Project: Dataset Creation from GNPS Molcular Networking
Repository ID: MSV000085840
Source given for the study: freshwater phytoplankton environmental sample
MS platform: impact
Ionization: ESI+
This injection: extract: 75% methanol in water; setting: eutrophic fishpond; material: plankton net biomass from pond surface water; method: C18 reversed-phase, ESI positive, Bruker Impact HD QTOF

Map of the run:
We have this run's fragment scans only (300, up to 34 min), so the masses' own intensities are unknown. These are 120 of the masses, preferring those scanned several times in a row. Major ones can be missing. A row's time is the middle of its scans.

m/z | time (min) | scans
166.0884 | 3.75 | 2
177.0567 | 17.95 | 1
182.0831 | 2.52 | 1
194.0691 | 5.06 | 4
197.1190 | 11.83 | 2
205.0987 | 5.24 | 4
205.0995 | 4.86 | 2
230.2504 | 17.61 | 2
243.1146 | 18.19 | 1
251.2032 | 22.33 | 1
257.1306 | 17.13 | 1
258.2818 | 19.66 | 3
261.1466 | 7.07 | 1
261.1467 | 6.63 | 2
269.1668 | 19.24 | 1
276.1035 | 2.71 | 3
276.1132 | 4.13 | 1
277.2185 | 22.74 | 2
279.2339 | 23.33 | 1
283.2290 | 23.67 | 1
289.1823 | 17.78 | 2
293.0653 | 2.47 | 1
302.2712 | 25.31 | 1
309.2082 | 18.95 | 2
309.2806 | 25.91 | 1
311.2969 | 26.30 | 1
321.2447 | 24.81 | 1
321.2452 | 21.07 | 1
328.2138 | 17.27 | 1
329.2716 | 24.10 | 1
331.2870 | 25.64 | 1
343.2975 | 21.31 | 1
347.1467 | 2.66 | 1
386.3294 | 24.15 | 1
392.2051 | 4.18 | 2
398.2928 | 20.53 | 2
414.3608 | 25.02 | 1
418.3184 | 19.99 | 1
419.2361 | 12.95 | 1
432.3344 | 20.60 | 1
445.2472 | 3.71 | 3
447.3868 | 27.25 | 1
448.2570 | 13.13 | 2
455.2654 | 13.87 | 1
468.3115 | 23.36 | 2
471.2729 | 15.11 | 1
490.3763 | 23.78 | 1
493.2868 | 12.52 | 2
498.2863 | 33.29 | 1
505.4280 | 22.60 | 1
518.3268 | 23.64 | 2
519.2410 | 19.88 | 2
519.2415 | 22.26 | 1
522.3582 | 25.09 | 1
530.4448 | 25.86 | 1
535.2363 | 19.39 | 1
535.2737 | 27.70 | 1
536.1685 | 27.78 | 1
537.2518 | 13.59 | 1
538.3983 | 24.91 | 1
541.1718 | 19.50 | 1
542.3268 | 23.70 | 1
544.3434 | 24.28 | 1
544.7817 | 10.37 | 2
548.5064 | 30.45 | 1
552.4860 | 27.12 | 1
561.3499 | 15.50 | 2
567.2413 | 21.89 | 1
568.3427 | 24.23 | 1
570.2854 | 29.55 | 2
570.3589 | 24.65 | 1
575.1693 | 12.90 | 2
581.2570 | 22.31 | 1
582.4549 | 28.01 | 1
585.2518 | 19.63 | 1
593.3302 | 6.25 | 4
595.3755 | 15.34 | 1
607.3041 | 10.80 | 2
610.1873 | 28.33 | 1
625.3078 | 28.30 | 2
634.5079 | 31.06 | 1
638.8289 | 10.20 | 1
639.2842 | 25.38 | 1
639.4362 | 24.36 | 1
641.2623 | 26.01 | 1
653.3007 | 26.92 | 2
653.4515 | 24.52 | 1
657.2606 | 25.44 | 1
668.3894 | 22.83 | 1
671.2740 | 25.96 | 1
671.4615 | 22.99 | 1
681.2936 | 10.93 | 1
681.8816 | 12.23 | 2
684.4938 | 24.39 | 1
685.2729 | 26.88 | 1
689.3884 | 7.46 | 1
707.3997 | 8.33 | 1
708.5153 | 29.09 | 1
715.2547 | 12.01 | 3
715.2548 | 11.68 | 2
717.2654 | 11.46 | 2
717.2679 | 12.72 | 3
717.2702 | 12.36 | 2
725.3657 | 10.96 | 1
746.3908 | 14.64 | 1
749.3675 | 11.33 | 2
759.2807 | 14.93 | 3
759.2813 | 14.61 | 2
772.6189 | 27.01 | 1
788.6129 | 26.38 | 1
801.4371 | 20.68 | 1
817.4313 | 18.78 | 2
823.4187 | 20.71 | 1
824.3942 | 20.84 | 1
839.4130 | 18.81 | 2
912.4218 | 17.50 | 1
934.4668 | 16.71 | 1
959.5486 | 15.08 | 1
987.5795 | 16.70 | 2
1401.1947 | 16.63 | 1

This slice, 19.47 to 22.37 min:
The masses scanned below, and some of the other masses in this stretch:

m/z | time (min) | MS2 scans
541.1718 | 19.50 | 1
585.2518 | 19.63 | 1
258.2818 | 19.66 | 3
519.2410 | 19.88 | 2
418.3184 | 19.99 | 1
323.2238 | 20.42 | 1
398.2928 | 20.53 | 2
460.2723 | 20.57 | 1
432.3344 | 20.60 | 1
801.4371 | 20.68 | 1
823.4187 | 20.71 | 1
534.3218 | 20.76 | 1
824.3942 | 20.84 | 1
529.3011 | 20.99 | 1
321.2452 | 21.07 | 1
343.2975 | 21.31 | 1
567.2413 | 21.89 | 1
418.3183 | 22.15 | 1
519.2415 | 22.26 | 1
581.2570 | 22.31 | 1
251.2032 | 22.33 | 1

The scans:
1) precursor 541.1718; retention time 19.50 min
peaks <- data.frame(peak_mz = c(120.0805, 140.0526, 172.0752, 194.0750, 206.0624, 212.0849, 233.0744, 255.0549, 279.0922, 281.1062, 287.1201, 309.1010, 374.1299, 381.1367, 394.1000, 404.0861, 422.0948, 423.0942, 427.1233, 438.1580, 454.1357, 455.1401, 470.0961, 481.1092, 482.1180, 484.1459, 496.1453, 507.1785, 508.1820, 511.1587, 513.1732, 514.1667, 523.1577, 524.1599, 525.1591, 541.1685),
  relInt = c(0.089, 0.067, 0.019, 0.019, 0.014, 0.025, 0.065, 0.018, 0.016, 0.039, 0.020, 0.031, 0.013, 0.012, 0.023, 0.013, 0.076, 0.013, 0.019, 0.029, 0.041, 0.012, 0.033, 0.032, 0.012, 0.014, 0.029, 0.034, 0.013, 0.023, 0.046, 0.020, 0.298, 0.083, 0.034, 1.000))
Ion C25H29N6O4S2+, likely [M+H]+ of C25H28N6O4S2; structure open. (p = 0.80).
Annotated peaks:
541.1685 = precursor
523.1577 = C25H27N6O3S2+ (H2O lost)
513.1732 = C24H29N6O3S2+ (CO lost)
511.1587 = C24H27N6O3S2+ (CH2O lost)
507.1785 = C25H27N6O4S+ (H2S lost)
496.1453 = C24H26N5O3S2+ (CH3NO lost)
484.1459 = C23H26N5O3S2+ (C2H3NO lost)
481.1092 = C22H21N6O3S2+ (C3H8O lost)
423.0942 = C21H19N4O2S2+
233.0744 = C12H13N2OS+
212.0849 = C9H14N3OS+
206.0624 = C11H12NOS+
194.0750 = C9H12N3S+
172.0752 = C11H10NO+
140.0526 = C7H10NS+
120.0805 = C8H10N+

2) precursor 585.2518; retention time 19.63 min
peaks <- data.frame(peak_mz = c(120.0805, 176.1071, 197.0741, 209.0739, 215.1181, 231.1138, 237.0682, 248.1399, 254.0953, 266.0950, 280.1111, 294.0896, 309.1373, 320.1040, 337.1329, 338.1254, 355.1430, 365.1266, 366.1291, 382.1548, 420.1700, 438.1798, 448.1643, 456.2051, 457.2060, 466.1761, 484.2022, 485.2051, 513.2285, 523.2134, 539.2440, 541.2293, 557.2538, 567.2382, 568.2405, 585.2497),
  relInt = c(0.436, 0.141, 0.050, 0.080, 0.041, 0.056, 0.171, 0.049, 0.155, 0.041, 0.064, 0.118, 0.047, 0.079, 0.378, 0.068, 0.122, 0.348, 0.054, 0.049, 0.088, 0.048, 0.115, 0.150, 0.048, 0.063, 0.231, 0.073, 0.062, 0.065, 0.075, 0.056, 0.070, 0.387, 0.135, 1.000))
Best ion formula, uncertain: C28H37N6O6S+. (p = 0.59).
Possible structures for C28H36N6O6S [M+H]+ (probability):
Balgacyclamide C, CCC(C)C1NC(=O)C2N=C(OC2C)C(Cc2ccccc2)NC(=O)C(C(C)O)NC(=O)CNC(=O)c2csc1n2, p=16%
other, p=84%
Annotated peaks:
585.2497 = precursor
567.2382 = C28H35N6O5S+ (H2O lost)
557.2538 = C27H37N6O5S+ (CO lost)
539.2440 = C27H35N6O4S+ (CH2O2 lost)
523.2134 = C26H31N6O4S+ (C2H6O2 lost)
513.2285 = C25H33N6O4S+ (C3H4O2 lost)
456.2051 = C23H30N5O3S+
365.1266 = C16H21N4O4S+
215.1181 = C13H15N2O+
209.0739 = C10H13N2OS+
197.0741 = C9H13N2OS+
176.1071 = C11H14NO+
120.0805 = C8H10N+

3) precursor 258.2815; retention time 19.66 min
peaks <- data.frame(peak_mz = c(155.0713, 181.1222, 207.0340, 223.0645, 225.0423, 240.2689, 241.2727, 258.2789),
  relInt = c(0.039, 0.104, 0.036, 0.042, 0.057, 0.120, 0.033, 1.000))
Best ion formula, uncertain: C16H36NO+.

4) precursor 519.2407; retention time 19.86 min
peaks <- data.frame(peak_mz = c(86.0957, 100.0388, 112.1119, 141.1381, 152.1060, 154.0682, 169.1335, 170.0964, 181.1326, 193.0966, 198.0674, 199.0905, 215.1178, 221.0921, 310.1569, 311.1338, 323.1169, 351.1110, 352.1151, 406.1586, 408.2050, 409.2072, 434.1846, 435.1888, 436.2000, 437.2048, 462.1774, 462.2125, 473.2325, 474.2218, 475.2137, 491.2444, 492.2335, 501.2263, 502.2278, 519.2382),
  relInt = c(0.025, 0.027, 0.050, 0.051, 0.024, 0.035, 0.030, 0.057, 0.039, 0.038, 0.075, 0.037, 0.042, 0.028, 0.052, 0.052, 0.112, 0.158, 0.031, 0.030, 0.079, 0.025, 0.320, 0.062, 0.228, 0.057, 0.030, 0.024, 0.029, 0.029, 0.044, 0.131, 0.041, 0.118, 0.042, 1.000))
Mass differences fit H2O to 501.2263. Candidate ion formulas, none certain: C27H36KN4O4+ 0.70; C23H39N2O9S+ 0.13. The first would be C27H36N4O4 as [M+K]+. Under C27H36KN4O4+: assigned ions: 501.2263 C27H34KN4O3+, 491.2444 C26H36KN4O3+, 473.2325 C26H34KN4O2+, 462.2125 C25H33KN3O3+, 462.1774 C24H29KN3O4+, 436.2000 C23H31KN3O3+, 434.1846 C23H29KN3O3+, 406.1586 C26H25KNO+, 351.1110 C18H20KN2O3+, 311.1338 C13H24KN2O4+, 310.1569 C18H25KNO+, 198.0674 C11H13KN+, 193.0966 C10H13N2O2+, 181.1326 C10H17N2O+, 170.0964 C12H12N+, 169.1335 C9H17N2O+, 152.1060 C9H14NO+, 141.1381 C8H17N2+, 112.1119 C7H14N+, 100.0388 C4H6NO2+, 86.0957 C5H12N+.

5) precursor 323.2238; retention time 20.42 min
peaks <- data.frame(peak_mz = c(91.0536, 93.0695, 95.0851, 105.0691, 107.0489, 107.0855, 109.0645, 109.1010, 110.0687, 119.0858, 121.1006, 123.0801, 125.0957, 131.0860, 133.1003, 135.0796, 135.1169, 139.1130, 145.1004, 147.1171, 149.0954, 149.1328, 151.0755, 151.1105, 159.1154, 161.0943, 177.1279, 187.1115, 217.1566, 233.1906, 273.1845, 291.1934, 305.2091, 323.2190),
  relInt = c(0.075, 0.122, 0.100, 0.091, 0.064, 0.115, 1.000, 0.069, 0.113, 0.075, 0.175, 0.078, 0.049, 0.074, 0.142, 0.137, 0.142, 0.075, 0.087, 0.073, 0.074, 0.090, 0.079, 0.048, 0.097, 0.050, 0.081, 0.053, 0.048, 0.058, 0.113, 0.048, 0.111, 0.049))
Composition C19H31O4+; not identified further. (p = 0.95).
Annotated peaks:
323.2190 = precursor
305.2091 = C19H29O3+ (H2O lost)
291.1934 = C18H27O3+ (CH4O lost)
273.1845 = C18H25O2+
233.1906 = C16H25O+ (C3H6O3 lost)
217.1566 = C15H21O+
177.1279 = C12H17O+
161.0943 = C11H13O+
159.1154 = C12H15+
151.1105 = C10H15O+
151.0755 = C9H11O2+
149.1328 = C11H17+
149.0954 = C10H13O+
147.1171 = C11H15+
145.1004 = C11H13+
135.1169 = C10H15+
135.0796 = C9H11O+
133.1003 = C10H13+
131.0860 = C10H11+
125.0957 = C8H13O+
123.0801 = C8H11O+
121.1006 = C9H13+
119.0858 = C9H11+
109.1010 = C8H13+
109.0645 = C7H9O+
107.0855 = C8H11+
107.0489 = C7H7O+
105.0691 = C8H9+
95.0851 = C7H11+
93.0695 = C7H9+
91.0536 = C7H7+

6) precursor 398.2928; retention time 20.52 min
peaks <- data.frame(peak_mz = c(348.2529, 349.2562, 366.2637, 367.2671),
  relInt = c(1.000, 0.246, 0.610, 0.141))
Best ion formula, uncertain: C22H40NO5+. (p = 0.73).
Annotated peaks:
366.2637 = C21H36NO4+ (CH4O lost)
348.2529 = C21H34NO3+

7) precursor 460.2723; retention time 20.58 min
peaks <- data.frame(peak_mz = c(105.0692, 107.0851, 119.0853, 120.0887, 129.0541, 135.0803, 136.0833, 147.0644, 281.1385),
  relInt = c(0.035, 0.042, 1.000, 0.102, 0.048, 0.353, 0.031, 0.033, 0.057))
Fragments with one fitting formula: 119.0853 C9H11+. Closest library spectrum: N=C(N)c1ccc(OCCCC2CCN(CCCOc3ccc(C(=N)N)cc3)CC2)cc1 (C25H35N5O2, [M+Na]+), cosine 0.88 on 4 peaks; too weak to name it.

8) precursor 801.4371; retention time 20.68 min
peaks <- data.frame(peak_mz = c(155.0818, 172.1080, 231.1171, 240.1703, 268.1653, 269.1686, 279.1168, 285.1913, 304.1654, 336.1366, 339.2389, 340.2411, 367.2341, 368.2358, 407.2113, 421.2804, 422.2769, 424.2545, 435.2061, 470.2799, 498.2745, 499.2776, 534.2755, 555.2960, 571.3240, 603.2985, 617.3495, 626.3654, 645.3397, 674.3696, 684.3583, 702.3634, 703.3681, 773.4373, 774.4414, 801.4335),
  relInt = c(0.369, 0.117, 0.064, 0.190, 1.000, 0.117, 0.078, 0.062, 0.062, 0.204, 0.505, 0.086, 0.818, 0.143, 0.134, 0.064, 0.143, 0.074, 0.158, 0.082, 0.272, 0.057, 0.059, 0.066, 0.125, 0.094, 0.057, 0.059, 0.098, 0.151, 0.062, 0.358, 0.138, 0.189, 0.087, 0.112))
Best ion formula, uncertain: C39H61N8O8S+. (p = 0.66).
Possible structures for C39H60N8O8S [M+H]+ (probability):
Planktocyclin, CSCCC1N=C(O)C(C(C)C)N=C(O)C(CC(C)C)N=C(O)CN=C(O)C2CCCN2C(=O)C(C(C)C)N=C(O)CN=C(O)C(Cc2ccccc2)N=C1O, p=44%
other, p=56%
Annotated peaks:
801.4335 = precursor
773.4373 = C38H61N8O7S+ (CO lost)
702.3634 = C34H52N7O7S+ (C5H9NO lost)
285.1913 = C13H25N4O3+
268.1653 = C13H22N3O3+
240.1703 = C12H22N3O2+
172.1080 = C7H14N3O2+
155.0818 = C7H11N2O2+

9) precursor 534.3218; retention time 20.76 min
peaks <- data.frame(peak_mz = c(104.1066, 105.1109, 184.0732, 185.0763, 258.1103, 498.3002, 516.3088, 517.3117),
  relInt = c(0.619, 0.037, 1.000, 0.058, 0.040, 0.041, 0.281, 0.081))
Probably PC 18:2, C26H48NO8P, as [M+H]+. (p = 0.86).
Annotated peaks:
516.3088 = C26H47NO7P+ (H2O lost)
498.3002 = C26H45NO6P+ (2 H2O lost)
184.0732 = C5H15NO4P+
104.1066 = C5H14NO+

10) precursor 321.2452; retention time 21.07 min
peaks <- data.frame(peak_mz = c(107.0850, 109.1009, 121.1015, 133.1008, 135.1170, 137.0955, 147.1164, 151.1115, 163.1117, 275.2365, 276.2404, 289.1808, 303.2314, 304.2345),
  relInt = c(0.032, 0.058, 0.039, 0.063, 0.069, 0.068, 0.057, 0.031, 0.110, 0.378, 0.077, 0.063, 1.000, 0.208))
[M+H]+ of C20H32O3; a weak lead is 12,15-Epoxy-13,14-dimethyloctadeca-12,14,16-trienoic acid, CC=Cc1oc(CCCCCCCCCCC(=O)O)c(C)c1C or something close to it. (p = 0.56).
Annotated peaks:
303.2314 = C20H31O2+ (H2O lost)
275.2365 = C19H31O+ (CH2O2 lost)
163.1117 = C11H15O+
147.1164 = C11H15+
137.0955 = C9H13O+
135.1170 = C10H15+
133.1008 = C10H13+
109.1009 = C8H13+

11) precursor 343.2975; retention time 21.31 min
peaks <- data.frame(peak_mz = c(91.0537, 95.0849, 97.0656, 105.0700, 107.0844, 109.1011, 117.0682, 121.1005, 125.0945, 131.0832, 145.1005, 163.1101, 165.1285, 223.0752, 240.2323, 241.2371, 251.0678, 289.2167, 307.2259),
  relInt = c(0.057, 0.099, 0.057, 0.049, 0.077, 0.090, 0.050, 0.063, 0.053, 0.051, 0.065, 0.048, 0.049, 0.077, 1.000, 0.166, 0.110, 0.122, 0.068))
Composition C19H39N2O3+; not identified further. (p = 1.00).
Annotated peaks:
240.2323 = C15H30NO+
163.1101 = C11H15O+
145.1005 = C11H13+
125.0945 = C8H13O+
121.1005 = C9H13+
117.0682 = C9H9+
109.1011 = C8H13+
107.0844 = C8H11+
105.0700 = C8H9+
97.0656 = C6H9O+
95.0849 = C7H11+
91.0537 = C7H7+

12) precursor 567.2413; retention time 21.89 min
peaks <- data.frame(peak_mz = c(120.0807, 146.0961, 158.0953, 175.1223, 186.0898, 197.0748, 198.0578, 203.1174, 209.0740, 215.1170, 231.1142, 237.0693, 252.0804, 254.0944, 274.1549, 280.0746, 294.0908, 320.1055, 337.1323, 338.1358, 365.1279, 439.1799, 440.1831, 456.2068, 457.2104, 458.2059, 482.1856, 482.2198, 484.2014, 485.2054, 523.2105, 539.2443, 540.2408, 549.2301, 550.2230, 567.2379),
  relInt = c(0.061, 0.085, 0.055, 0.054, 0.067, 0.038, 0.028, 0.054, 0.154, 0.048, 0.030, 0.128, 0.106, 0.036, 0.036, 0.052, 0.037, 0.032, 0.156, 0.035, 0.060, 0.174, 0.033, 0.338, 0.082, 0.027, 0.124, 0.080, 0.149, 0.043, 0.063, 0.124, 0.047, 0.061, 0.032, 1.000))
Mass differences fit CO to 539.2443. Fragments with one fitting formula: 146.0961 C10H12N+, 120.0807 C8H10N+.

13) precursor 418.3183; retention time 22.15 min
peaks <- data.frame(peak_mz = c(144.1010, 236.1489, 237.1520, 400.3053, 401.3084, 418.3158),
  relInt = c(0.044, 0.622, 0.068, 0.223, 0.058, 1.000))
LDGTS 12:0, C22H43NO6, [M+H]+; lyso-DGTS or lyso-DGTA betaine lipid by its class-specific fragments. The spectrum gives chain length, not branching or attachment site.
Annotated peaks:
418.3158 = precursor
400.3053 = C22H42NO5+ (H2O lost)
236.1489 = C10H22NO5+
144.1010 = C7H14NO2+

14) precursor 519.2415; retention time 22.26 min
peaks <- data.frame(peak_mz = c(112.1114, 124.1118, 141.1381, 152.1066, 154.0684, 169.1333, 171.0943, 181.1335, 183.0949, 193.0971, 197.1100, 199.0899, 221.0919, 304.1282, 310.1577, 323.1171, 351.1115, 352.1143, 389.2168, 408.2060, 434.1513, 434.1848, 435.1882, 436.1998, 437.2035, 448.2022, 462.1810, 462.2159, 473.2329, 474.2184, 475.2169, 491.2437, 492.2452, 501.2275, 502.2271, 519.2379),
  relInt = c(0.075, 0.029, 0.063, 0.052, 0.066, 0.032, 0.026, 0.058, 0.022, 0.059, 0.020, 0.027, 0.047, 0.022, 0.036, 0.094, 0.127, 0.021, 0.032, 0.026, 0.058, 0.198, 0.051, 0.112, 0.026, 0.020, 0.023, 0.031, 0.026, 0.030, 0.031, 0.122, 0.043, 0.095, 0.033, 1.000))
Mass differences fit H2O to 501.2275, CO to 491.2437, CH3NO to 474.2184, CH2O2 to 473.2329. Candidate ion formulas, none certain: C27H36KN4O4+ 0.60. The first would be C27H36N4O4 as [M+K]+. Under C27H36KN4O4+: assigned product ions: 501.2275 C27H34KN4O3+, 491.2437 C26H36KN4O3+, 473.2329 C26H34KN4O2+, 462.2159 C25H33KN3O3+, 436.1998 C23H31KN3O3+, 434.1848 C23H29KN3O3+, 351.1115 C18H20KN2O3+, 310.1577 C18H25KNO+, 169.1333 C9H17N2O+, 152.1066 C9H14NO+, 141.1381 C8H17N2+, 124.1118 C8H14N+, 112.1114 C7H14N+.

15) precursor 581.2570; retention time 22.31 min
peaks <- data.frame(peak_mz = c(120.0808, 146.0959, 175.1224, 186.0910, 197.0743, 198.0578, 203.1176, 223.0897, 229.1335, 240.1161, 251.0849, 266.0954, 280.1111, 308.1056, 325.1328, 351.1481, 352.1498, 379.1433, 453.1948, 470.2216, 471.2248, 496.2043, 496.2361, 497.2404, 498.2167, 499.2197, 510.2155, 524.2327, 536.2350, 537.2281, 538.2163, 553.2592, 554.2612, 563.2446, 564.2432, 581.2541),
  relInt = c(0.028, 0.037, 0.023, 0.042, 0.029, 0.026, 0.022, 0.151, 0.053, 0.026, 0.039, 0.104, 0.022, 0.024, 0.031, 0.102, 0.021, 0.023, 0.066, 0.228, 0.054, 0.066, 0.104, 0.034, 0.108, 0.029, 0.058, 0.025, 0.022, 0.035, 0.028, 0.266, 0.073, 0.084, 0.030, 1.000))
Mass differences fit CO to 553.2592. Fragments with one fitting formula: 146.0959 C10H12N+, 120.0808 C8H10N+. Candidate ion formulas, none certain: C28H41N2O9S+ 0.15.

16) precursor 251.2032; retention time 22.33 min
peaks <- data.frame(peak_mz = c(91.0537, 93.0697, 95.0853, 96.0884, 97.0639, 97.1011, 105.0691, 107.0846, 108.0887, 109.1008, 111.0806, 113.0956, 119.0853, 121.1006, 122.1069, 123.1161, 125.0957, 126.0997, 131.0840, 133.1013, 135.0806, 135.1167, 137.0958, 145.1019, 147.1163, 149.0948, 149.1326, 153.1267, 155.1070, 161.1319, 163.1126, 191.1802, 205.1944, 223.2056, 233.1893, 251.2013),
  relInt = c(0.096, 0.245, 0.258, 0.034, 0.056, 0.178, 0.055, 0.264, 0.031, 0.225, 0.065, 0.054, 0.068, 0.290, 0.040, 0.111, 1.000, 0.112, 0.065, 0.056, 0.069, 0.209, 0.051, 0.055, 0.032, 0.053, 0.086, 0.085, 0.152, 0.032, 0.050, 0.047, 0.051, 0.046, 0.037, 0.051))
Composition C16H27O2+; not identified further. (p = 1.00).
Annotated peaks:
251.2013 = precursor
223.2056 = C15H27O+ (CO lost)
205.1944 = C15H25+ (CH2O2 lost)
191.1802 = C14H23+ (C2H4O2 lost)
163.1126 = C11H15O+ (C5H12O lost)
155.1070 = C9H15O2+ (C7H12 lost)
153.1267 = C10H17O+ (C6H10O lost)
149.1326 = C11H17+
149.0948 = C10H13O+
137.0958 = C9H13O+
135.1167 = C10H15+
135.0806 = C9H11O+
133.1013 = C10H13+
131.0840 = C10H11+
125.0957 = C8H13O+
123.1161 = C9H15+
121.1006 = C9H13+
119.0853 = C9H11+
113.0956 = C7H13O+
111.0806 = C7H11O+
109.1008 = C8H13+
107.0846 = C8H11+
105.0691 = C8H9+
97.1011 = C7H13+
97.0639 = C6H9O+
95.0853 = C7H11+
93.0697 = C7H9+
91.0537 = C7H7+

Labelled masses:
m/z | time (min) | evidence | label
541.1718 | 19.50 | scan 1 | probably C25H28N6O4S2 [M+H]+
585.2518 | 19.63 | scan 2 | tentatively C28H37N6O6S+
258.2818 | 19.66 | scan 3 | tentatively C16H36NO+
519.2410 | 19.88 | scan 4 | unassigned
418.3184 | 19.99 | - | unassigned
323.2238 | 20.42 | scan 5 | C19H31O4+
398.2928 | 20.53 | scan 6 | tentatively C22H40NO5+
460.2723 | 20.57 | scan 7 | unassigned
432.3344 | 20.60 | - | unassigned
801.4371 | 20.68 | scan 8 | tentatively C39H61N8O8S+
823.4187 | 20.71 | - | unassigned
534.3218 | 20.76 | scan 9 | likely PC 18:2, C26H48NO8P [M+H]+
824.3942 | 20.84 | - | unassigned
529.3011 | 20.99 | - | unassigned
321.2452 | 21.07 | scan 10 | tentatively 12,15-Epoxy-13,14-dimethyloctadeca-12,14,16-trienoic acid or an isomer, C20H32O3 [M+H]+
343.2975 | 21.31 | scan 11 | C19H39N2O3+
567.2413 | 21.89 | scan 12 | unassigned
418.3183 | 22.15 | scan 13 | LDGTS 12:0, C22H43NO6 [M+H]+
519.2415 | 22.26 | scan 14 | unassigned
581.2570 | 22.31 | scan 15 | unassigned
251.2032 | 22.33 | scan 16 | C16H27O2+